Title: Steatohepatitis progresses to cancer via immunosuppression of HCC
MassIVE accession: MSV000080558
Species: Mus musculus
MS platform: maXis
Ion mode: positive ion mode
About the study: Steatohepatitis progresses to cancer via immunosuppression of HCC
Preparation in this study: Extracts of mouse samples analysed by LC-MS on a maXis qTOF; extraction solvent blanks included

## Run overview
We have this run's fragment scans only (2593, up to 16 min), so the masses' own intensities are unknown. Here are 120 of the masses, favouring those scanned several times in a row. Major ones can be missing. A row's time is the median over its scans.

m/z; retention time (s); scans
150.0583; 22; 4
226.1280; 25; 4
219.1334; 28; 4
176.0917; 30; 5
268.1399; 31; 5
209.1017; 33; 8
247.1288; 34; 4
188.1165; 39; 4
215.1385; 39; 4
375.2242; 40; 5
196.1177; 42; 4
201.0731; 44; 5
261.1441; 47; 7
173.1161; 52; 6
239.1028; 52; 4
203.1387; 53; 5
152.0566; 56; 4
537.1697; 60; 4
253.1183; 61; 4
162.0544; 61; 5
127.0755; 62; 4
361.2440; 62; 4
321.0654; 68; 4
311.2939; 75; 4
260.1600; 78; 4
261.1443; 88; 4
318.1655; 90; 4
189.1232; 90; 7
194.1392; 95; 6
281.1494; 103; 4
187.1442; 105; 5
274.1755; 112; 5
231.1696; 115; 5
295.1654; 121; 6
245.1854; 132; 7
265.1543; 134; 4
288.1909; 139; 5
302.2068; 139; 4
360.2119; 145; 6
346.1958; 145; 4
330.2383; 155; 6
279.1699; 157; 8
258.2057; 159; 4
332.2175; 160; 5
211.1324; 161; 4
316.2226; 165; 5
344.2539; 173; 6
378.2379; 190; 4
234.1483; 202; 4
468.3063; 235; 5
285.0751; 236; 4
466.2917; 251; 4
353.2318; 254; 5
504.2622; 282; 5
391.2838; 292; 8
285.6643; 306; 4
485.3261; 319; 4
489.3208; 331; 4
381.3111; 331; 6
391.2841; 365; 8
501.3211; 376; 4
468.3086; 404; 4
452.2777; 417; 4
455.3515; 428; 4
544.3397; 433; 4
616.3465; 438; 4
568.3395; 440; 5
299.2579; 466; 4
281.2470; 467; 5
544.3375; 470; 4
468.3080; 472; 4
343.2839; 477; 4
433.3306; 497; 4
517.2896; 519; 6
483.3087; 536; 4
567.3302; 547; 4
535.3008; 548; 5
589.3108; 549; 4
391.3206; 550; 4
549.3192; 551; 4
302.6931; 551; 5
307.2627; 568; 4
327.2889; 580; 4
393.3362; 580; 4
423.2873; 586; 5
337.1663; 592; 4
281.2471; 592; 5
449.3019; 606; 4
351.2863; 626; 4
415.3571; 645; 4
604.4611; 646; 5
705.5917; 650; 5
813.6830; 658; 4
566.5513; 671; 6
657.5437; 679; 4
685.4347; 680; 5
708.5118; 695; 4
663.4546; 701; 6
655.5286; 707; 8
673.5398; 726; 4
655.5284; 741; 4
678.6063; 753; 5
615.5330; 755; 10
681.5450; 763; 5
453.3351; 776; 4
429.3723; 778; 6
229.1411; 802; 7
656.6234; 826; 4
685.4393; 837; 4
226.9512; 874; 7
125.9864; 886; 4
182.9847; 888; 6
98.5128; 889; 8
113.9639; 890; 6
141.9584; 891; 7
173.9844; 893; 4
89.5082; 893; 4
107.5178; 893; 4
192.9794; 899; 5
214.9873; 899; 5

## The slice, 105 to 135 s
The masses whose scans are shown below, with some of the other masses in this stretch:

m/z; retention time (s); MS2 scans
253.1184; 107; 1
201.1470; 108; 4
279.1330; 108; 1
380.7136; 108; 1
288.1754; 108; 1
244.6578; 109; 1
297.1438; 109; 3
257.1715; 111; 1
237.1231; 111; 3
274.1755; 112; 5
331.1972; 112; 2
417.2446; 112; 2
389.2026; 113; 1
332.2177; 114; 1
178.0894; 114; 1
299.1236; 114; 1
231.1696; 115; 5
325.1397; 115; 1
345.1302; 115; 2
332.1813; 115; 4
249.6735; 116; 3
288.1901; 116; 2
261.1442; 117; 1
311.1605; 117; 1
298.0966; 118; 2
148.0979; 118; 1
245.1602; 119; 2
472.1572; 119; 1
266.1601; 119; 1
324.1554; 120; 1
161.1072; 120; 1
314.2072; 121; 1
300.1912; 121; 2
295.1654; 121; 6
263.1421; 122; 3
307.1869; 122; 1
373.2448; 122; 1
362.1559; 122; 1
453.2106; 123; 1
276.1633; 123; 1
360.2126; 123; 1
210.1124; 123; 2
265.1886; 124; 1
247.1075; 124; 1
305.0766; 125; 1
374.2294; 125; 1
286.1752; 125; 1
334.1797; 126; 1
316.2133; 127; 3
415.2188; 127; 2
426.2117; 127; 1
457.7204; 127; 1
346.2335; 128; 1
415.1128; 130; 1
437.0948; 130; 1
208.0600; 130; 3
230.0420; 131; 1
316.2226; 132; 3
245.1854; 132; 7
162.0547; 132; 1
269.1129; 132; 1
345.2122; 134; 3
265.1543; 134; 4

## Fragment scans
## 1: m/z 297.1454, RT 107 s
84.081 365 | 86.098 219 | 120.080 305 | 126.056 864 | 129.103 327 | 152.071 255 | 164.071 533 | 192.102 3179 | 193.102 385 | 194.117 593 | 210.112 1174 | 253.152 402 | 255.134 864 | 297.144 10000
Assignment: Likely formula C14H20N2O5 ([M+H]+, ion C14H21N2O5+). Class: Carboxylic acids and derivatives.
Annotated peaks: m/z 297.144 C14H21N2O5+ precursor; m/z 255.134 C12H19N2O4+ loss of C2H2O; m/z 210.112 C11H16NO3+ loss of C3H5NO2; m/z 194.117 C11H16NO2+; m/z 192.102 C11H14NO2+; m/z 164.071 C9H10NO2+; m/z 152.071 C8H10NO2+; m/z 120.080 C8H10N+; m/z 84.081 C5H10N+
Candidates for C14H20N2O5 [M+H]+, with the chance of each: CC(=O)NC(CCCCn1cc(O)c(=O)cc1C)C(=O)O (in silico): 7%; CC(=O)NC(CCCCn1ccc(=O)c(O)c1C)C(=O)O (in silico): 5%; CC(=O)NC(CCCCNCC(=O)c1ccco1)C(=O)O (in silico): 4%; not listed: 84%

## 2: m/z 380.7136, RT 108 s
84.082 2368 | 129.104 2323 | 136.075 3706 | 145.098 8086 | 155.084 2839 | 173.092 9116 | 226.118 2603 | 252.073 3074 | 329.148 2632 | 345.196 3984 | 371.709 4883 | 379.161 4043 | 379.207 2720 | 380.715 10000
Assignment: Low-mass fragments fit 173.092 C7H13N2O3+, 145.098 C6H13N2O2+.

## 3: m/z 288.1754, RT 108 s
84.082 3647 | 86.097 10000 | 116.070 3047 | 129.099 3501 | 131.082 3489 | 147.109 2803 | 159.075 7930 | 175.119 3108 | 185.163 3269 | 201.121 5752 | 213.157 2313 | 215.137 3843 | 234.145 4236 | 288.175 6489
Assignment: Low-mass fragments fit 116.070 C5H10NO2+, 86.097 C5H12N+. Often a marker: 86.097 (leucine or isoleucine immonium); isomers are possible.

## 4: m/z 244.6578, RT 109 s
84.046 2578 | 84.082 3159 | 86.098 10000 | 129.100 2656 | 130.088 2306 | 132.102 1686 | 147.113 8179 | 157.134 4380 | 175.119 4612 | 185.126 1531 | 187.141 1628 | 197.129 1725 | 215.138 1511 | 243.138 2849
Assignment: No confident match or formula.

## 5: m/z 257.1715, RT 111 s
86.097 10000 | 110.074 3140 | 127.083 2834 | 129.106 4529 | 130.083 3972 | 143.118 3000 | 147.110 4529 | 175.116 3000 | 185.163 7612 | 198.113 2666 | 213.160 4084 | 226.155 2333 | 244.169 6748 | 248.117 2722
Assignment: No annotation.

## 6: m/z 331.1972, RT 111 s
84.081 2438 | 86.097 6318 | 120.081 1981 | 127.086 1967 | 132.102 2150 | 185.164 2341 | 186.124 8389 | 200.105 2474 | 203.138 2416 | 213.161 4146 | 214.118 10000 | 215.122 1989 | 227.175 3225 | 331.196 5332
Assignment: Likely formula C14H26N4O5 ([M+H]+, ion C14H27N4O5+).
Annotated peaks: m/z 331.196 C14H27N4O5+ precursor; m/z 227.175 C12H23N2O2+; m/z 214.118 C9H16N3O3+; m/z 203.138 C9H19N2O3+; m/z 200.105 C11H12N4+•; m/z 186.124 C8H16N3O2+; m/z 132.102 C6H14NO2+; m/z 127.086 C6H11N2O+; m/z 120.081 C8H10N+; m/z 86.097 C5H12N+; m/z 84.081 C5H10N+

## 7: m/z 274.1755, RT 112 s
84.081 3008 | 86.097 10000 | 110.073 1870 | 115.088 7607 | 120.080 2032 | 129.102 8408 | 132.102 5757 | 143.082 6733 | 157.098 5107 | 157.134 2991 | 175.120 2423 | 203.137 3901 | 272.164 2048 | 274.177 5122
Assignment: Likely formula C12H23N3O4 ([M+H]+, ion C12H24N3O4+).
Annotated peaks: m/z 274.177 C12H24N3O4+ precursor; m/z 157.134 C8H17N2O+; m/z 157.098 C7H13N2O2+; m/z 143.082 C6H11N2O2+; m/z 132.102 C6H14NO2+; m/z 129.102 C6H13N2O+; m/z 120.080 C8H10N+; m/z 86.097 C5H12N+; m/z 84.081 C5H10N+

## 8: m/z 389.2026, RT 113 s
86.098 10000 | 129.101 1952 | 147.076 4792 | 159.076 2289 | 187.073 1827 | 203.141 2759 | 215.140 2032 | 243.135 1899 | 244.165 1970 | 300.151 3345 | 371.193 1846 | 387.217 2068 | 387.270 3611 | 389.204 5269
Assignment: Ion formula probably C16H29N4O7+.

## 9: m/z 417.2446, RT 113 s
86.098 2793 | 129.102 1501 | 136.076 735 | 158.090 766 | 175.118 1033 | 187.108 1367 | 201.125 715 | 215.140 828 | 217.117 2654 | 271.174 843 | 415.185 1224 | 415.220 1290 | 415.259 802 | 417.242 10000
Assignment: Low-mass fragments fit 136.076 C8H10NO+, 129.102 C6H13N2O+. Often a marker: 136.076 (tyrosine immonium); isomers are possible.

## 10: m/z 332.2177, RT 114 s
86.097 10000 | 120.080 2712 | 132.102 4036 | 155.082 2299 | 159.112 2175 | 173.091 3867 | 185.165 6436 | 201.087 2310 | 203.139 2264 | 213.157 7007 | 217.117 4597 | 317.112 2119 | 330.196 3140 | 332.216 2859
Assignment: Likely formula C15H29N3O5 ([M+H]+, ion C15H30N3O5+).
Annotated peaks: m/z 332.216 C15H30N3O5+ precursor; m/z 217.117 C9H17N2O4+; m/z 203.139 C9H19N2O3+; m/z 201.087 C8H13N2O4+; m/z 185.165 C10H21N2O+; m/z 173.091 C7H13N2O3+; m/z 159.112 C7H15N2O2+; m/z 155.082 C7H11N2O2+; m/z 132.102 C6H14NO2+; m/z 120.080 C8H10N+; m/z 86.097 C5H12N+

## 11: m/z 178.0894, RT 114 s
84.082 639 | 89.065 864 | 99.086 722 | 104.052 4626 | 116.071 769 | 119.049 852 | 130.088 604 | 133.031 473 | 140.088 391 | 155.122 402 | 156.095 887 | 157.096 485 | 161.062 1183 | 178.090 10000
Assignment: Likely formula C7H15NO2S ([M+H]+, ion C7H16NO2S+).

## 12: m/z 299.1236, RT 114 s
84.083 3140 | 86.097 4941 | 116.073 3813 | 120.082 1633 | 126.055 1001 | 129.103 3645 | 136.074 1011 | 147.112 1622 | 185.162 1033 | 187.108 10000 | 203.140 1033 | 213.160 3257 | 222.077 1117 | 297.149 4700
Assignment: Ion formula probably C13H19N2O6+. Another ion of the same compound would help confirm this.

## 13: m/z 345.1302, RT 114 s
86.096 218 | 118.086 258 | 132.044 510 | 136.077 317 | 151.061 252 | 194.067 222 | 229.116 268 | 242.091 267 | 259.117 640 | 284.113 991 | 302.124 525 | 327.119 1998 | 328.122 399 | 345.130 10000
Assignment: Neutral losses: H2O to 327.119, HNCO to 302.124. Low-mass fragments fit 118.086 C5H12NO2+, 86.096 C5H12N+. Formula candidates: C14H21N2O8+, score 0.14.

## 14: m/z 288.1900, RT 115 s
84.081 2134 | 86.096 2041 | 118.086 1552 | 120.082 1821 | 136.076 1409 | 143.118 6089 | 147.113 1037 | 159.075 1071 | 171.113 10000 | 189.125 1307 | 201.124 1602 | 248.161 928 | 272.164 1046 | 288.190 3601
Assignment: Likely formula C13H25N3O4 ([M+H]+, ion C13H26N3O4+).
Annotated peaks: m/z 288.190 C13H26N3O4+ precursor; m/z 248.161 C10H22N3O4+ loss of C3H4; m/z 201.124 C9H17N2O3+ loss of C4H9NO; m/z 171.113 C8H15N2O2+; m/z 147.113 C6H15N2O2+; m/z 143.118 C7H15N2O+; m/z 136.076 C8H10NO+; m/z 118.086 C5H12NO2+; m/z 86.096 C5H12N+; m/z 84.081 C5H10N+
Candidates for C13H25N3O4 [M+H]+, with the chance of each: Gly-Leu-Val, CC(C)CC(NC(=O)CN)C(=O)NC(C(=O)O)C(C)C: 6%; Gly-Ile-Val, CCC(C)C(NC(=O)CN)C(=O)NC(C(=O)O)C(C)C: 4%; not listed: 90%

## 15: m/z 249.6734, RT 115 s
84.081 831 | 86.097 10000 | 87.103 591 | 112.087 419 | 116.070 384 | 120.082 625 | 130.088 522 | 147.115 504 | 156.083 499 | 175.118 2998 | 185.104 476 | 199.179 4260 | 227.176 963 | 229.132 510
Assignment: Not annotated.

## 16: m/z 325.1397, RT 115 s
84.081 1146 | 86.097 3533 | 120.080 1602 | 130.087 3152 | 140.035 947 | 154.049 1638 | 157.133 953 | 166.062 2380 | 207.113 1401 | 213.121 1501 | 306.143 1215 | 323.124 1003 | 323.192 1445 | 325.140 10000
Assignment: Low-mass fragments fit 140.035 C6H6NO3+, 130.087 C6H12NO2+, 84.081 C5H10N+. Often a marker: 84.081 (lysine or pipecolate immonium); isomers are possible.

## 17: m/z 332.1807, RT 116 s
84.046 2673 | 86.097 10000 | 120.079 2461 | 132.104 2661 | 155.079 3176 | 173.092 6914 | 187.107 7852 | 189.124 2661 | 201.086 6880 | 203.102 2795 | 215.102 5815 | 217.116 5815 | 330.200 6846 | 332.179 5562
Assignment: Low-mass fragments fit 173.092 C7H13N2O3+.

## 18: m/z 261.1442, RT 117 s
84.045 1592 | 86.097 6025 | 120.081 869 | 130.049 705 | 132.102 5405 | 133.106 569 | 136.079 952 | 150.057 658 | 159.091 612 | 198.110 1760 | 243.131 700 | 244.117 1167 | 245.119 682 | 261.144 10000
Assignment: [M+H]+ of C11H20N2O5; a weak lead is gamma-Glutamylleucine, CC(C)CC(NC(=O)CCC(N)C(=O)O)C(=O)O or something close to it. Class: Carboxylic acids and derivatives.
Annotated peaks: m/z 261.144 C11H21N2O5+ precursor; m/z 244.117 C11H18NO5+ loss of NH3; m/z 159.091 C10H11N2+; m/z 132.102 C6H14NO2+; m/z 120.081 C8H10N+; m/z 86.097 C5H12N+; m/z 84.045 C4H6NO+
Candidates for C11H20N2O5 [M+H]+, with the chance of each: gamma-Glutamylleucine, CC(C)CC(NC(=O)CCC(N)C(=O)O)C(=O)O: 42%; gamma-Glu-Ile, CCC(C)C(NC(=O)CCC(N)C(=O)O)C(=O)O: 22%; 2-[[(4S)-4-amino-4-carboxybutanoyl]amino]hexanoic acid, CCCCC(NC(=O)CCC(N)C(=O)O)C(=O)O: 7%; not listed: 29%

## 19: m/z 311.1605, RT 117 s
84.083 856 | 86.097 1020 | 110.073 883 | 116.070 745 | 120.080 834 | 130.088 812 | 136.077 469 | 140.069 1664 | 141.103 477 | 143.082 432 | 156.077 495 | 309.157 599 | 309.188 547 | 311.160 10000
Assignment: Ion formula probably C15H23N2O5+. A better scan would help confirm this.

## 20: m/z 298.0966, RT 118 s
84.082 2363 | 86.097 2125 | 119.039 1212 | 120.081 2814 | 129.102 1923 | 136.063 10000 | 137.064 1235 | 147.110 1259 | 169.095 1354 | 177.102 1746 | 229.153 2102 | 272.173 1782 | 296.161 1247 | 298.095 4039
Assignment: Ion formula probably C11H16N5O3S+.
Annotated peaks: m/z 298.095 C11H16N5O3S+ precursor; m/z 177.102 C10H13N2O+; m/z 169.095 C6H11N5O+•; m/z 136.063 C7H8N2O+•; m/z 129.102 C6H13N2O+; m/z 120.081 C8H10N+; m/z 86.097 C5H12N+; m/z 84.082 C5H10N+
Candidates for C11H15N5O3S [M+H]+, with the chance of each: 5'-methylthioadenosine, CSCC1OC(n2cnc3c(N)ncnc32)C(O)C1O: 7%; CSC1C(O)C(CO)OC1n1cnc2c(N)ncnc21: 4%; not listed: 89%

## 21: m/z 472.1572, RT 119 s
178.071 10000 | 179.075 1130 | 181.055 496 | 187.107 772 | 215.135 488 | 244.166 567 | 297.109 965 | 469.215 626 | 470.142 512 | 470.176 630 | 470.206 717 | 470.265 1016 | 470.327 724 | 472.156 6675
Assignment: Likely formula C20H21N7O7 ([M+H]+, ion C20H22N7O7+). Class: Carboxylic acids and derivatives.
Annotated peaks: m/z 472.156 C20H22N7O7+ precursor; m/z 297.109 C14H13N6O2+; m/z 187.107 C8H15N2O3+
Candidates for C20H21N7O7 [M+H]+, with the chance of each: 10-Formyldihydrofolate, Nc1nc2c(c(=O)[nH]1)N=C(CN(C=O)c1ccc(C(=O)NC(CCC(=O)O)C(=O)O)cc1)CN2: 47%; Nc1nc2c(c(=O)[nH]1)N=C(CNc1ccc(C(=O)NC(CCC(=O)OC=O)C(=O)O)cc1)CN2: 4%; Nc1nc2c(c(=O)[nH]1)N=C(CNc1ccc(C(=O)N(C=O)C(CCC(=O)O)C(=O)O)cc1)CN2: 4%; Nc1nc2c(c(=O)[nH]1)N1C(=O)N(c3ccc(C(=O)NC(CCC(=O)O)C(=O)O)cc3)CC1CN2: 4%; not listed: 41%

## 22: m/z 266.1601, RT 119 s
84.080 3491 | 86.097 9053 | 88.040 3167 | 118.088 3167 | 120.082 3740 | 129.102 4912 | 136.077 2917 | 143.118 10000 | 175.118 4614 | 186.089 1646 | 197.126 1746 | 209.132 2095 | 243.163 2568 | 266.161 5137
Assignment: Neutral losses: C6H12O6 to 86.097. Low-mass fragments fit 143.118 C7H15N2O+, 129.102 C6H13N2O+, 84.080 C5H10N+. Often a marker: 84.080 (lysine or pipecolate immonium); isomers are possible.

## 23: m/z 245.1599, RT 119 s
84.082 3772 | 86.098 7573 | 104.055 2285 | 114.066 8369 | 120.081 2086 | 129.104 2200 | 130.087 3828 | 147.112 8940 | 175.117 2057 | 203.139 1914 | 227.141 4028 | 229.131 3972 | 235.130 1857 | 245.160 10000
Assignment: Ion formula probably C10H21N4O3+. A better scan would help confirm this.

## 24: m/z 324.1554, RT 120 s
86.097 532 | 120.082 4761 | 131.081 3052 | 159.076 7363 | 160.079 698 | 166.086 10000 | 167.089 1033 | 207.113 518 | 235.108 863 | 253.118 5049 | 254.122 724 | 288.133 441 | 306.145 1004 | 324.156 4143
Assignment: [M+H]+ of C15H21N3O5; probably Ala-Ser-Phe, CC(N)C(=O)NC(CO)C(=O)NC(Cc1ccccc1)C(=O)O or a near isomer.
Annotated peaks: m/z 324.156 C15H22N3O5+ precursor; m/z 306.145 C15H20N3O4+ loss of H2O; m/z 288.133 C15H18N3O3+ loss of 2 H2O; m/z 253.118 C12H17N2O4+ loss of C3H5NO; m/z 235.108 C12H15N2O3+ loss of C3H7NO2; m/z 207.113 C11H15N2O2+; m/z 166.086 C9H12NO2+; m/z 159.076 C6H11N2O3+; m/z 131.081 C5H11N2O2+; m/z 120.082 C8H10N+; m/z 86.097 C5H12N+

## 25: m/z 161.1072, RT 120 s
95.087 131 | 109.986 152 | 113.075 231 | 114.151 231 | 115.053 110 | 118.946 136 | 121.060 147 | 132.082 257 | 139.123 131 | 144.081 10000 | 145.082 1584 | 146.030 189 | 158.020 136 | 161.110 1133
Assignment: Likely formula C10H12N2 ([M+H]+, ion C10H13N2+). Class: Indoles and derivatives.
Annotated peaks: m/z 144.081 C10H10N+ loss of NH3
Candidates for C10H12N2 [M+H]+, with the chance of each: Tryptamine, NCCc1c[nH]c2ccccc12: 44%; not listed: 56%

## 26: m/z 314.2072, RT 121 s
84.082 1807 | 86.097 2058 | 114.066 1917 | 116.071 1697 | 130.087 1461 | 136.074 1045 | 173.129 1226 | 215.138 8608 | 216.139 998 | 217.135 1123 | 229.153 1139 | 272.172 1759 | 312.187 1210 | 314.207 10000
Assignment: Likely formula C15H27N3O4 ([M+H]+, ion C15H28N3O4+).
Annotated peaks: m/z 314.207 C15H28N3O4+ precursor; m/z 215.138 C10H19N2O3+ loss of C5H9NO; m/z 173.129 C8H17N2O2+; m/z 116.071 C5H10NO2+; m/z 114.066 C4H8N3O+

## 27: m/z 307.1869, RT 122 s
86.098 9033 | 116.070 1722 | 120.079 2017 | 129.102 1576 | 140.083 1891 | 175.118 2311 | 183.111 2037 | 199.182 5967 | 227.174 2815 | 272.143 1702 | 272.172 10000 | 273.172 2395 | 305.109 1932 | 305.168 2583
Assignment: Low-mass fragments fit 116.070 C5H10NO2+.

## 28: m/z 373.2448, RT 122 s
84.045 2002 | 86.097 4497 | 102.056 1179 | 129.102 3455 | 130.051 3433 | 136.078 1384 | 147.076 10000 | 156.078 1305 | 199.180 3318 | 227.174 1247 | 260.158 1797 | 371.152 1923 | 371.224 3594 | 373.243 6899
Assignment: Ion formula probably C17H33N4O5+.
Annotated peaks: m/z 373.243 C17H33N4O5+ precursor; m/z 199.180 C11H23N2O+; m/z 147.076 C5H11N2O3+; m/z 129.102 C6H13N2O+; m/z 102.056 C4H8NO2+; m/z 86.097 C5H12N+; m/z 84.045 C4H6NO+
Candidates for C17H32N4O5 [M+H]+, with the chance of each: Ile-Ile-Gln, CCC(C)C(N)C(=O)NC(C(=O)NC(CCC(N)=O)C(=O)O)C(C)CC: 21%; Ile-Leu-Gln, CCC(C)C(N)C(=O)NC(CC(C)C)C(=O)NC(CCC(N)=O)C(=O)O: 10%; Leu-Ile-Gln, CCC(C)C(NC(=O)C(N)CC(C)C)C(=O)NC(CCC(N)=O)C(=O)O: 7%; Leu-Leu-Gln, CC(C)CC(N)C(=O)NC(CC(C)C)C(=O)NC(CCC(N)=O)C(=O)O: 5%; not listed: 57%

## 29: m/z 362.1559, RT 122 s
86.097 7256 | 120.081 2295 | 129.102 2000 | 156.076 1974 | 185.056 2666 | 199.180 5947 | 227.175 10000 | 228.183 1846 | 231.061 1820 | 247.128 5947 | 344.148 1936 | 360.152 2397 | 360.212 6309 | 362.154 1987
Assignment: Ion formula probably C14H24N3O8+.
Annotated peaks: m/z 362.154 C14H24N3O8+ precursor; m/z 247.128 C10H19N2O5+; m/z 231.061 C8H11N2O6+; m/z 227.175 C12H23N2O2+; m/z 199.180 C11H23N2O+; m/z 185.056 C7H9N2O4+; m/z 129.102 C6H13N2O+; m/z 120.081 C8H10N+; m/z 86.097 C5H12N+
Candidates for C14H23N3O8 [M+H]+, with the chance of each: Asp-Asp-Ile, CCC(C)C(NC(=O)C(CC(=O)O)NC(=O)C(N)CC(=O)O)C(=O)O: 19%; Asp-Asp-Leu, CC(C)CC(NC(=O)C(CC(=O)O)NC(=O)C(N)CC(=O)O)C(=O)O: 12%; not listed: 69%

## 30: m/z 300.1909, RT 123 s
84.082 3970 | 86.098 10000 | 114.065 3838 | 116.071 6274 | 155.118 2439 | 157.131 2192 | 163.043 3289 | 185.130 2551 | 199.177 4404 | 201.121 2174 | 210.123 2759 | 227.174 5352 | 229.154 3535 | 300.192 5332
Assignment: Ion formula C14H26N3O4+; adduct and structure open. A better scan would help confirm this.

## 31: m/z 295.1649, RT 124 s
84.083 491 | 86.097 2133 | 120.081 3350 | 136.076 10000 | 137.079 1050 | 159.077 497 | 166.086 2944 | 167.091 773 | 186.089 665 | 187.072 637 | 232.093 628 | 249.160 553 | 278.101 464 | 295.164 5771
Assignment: Formula C15H22N2O4, ion [M+H]+. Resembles H-Tyr-Leu-OH (CC(C)CC(NC(=O)C(N)Cc1ccc(O)cc1)C(=O)O) but not peak for peak; possibly an isomer.
Annotated peaks: m/z 295.164 C15H23N2O4+ precursor; m/z 249.160 C14H21N2O2+ loss of CH2O2; m/z 166.086 C9H12NO2+; m/z 136.076 C8H10NO+; m/z 120.081 C8H10N+; m/z 86.097 C5H12N+

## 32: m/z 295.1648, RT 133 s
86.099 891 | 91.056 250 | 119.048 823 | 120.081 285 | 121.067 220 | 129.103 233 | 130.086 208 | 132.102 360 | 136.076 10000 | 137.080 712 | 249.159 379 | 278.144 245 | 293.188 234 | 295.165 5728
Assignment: [M+H]+ of H-Tyr-Leu-OH (C15H22N2O4); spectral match. CC(C)CC(NC(=O)C(N)Cc1ccc(O)cc1)C(=O)O The spectrum does not separate it from H-Tyr-Ile-OH (CCC(C)C(NC(=O)C(N)Cc1ccc(O)cc1)C(=O)O).
Annotated peaks: m/z 295.165 C15H23N2O4+ precursor; m/z 249.159 C14H21N2O2+ loss of CH2O2; m/z 136.076 C8H10NO+; m/z 132.102 C6H14NO2+; m/z 130.086 C6H12NO2+; m/z 119.048 C8H7O+

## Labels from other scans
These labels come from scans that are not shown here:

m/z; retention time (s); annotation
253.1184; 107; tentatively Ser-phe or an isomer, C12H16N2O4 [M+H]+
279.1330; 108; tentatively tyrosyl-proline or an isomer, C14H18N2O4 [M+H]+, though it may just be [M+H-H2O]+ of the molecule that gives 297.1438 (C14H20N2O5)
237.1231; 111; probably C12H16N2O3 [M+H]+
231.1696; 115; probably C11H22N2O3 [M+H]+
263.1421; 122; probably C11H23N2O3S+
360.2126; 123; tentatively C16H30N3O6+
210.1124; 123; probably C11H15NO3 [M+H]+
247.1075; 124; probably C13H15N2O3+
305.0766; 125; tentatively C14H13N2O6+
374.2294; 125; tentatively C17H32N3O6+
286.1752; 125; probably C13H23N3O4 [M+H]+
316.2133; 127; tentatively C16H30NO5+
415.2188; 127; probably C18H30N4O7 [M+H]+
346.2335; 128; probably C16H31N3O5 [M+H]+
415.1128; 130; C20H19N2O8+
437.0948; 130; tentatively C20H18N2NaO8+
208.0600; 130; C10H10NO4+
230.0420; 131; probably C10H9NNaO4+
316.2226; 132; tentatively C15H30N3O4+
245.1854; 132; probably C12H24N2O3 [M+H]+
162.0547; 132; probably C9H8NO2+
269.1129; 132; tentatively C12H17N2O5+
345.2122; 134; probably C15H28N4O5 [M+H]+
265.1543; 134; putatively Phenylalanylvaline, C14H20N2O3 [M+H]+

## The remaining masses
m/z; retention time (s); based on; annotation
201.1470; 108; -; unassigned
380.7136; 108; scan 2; unassigned
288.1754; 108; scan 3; unassigned
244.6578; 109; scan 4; unassigned
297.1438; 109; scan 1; probably C14H20N2O5 [M+H]+
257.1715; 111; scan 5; unassigned
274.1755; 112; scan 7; probably C12H23N3O4 [M+H]+
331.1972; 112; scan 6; probably C14H26N4O5 [M+H]+
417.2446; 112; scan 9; unassigned
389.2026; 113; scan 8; tentatively C16H29N4O7+
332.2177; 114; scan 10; probably C15H29N3O5 [M+H]+
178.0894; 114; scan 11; probably C7H15NO2S [M+H]+
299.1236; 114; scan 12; tentatively C13H19N2O6+
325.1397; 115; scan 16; unassigned
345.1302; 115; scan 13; unassigned
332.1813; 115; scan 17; unassigned
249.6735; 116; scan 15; unassigned
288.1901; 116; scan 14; probably C13H25N3O4 [M+H]+
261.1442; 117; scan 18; tentatively gamma-Glutamylleucine or an isomer, C11H20N2O5 [M+H]+
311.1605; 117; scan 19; tentatively C15H23N2O5+
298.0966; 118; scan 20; tentatively C11H16N5O3S+
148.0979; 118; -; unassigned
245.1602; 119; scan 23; tentatively C10H21N4O3+
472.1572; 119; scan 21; probably C20H21N7O7 [M+H]+
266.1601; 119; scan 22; unassigned
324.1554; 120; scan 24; likely Ala-Ser-Phe or an isomer, C15H21N3O5 [M+H]+
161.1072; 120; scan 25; probably C10H12N2 [M+H]+
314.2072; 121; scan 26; probably C15H27N3O4 [M+H]+
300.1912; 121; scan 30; probably C14H26N3O4+
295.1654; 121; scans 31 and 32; putatively H-Tyr-Leu-OH or an isomer, C15H22N2O4 [M+H]+
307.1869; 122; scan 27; unassigned
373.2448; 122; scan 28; tentatively C17H33N4O5+
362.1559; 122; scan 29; tentatively C14H24N3O8+
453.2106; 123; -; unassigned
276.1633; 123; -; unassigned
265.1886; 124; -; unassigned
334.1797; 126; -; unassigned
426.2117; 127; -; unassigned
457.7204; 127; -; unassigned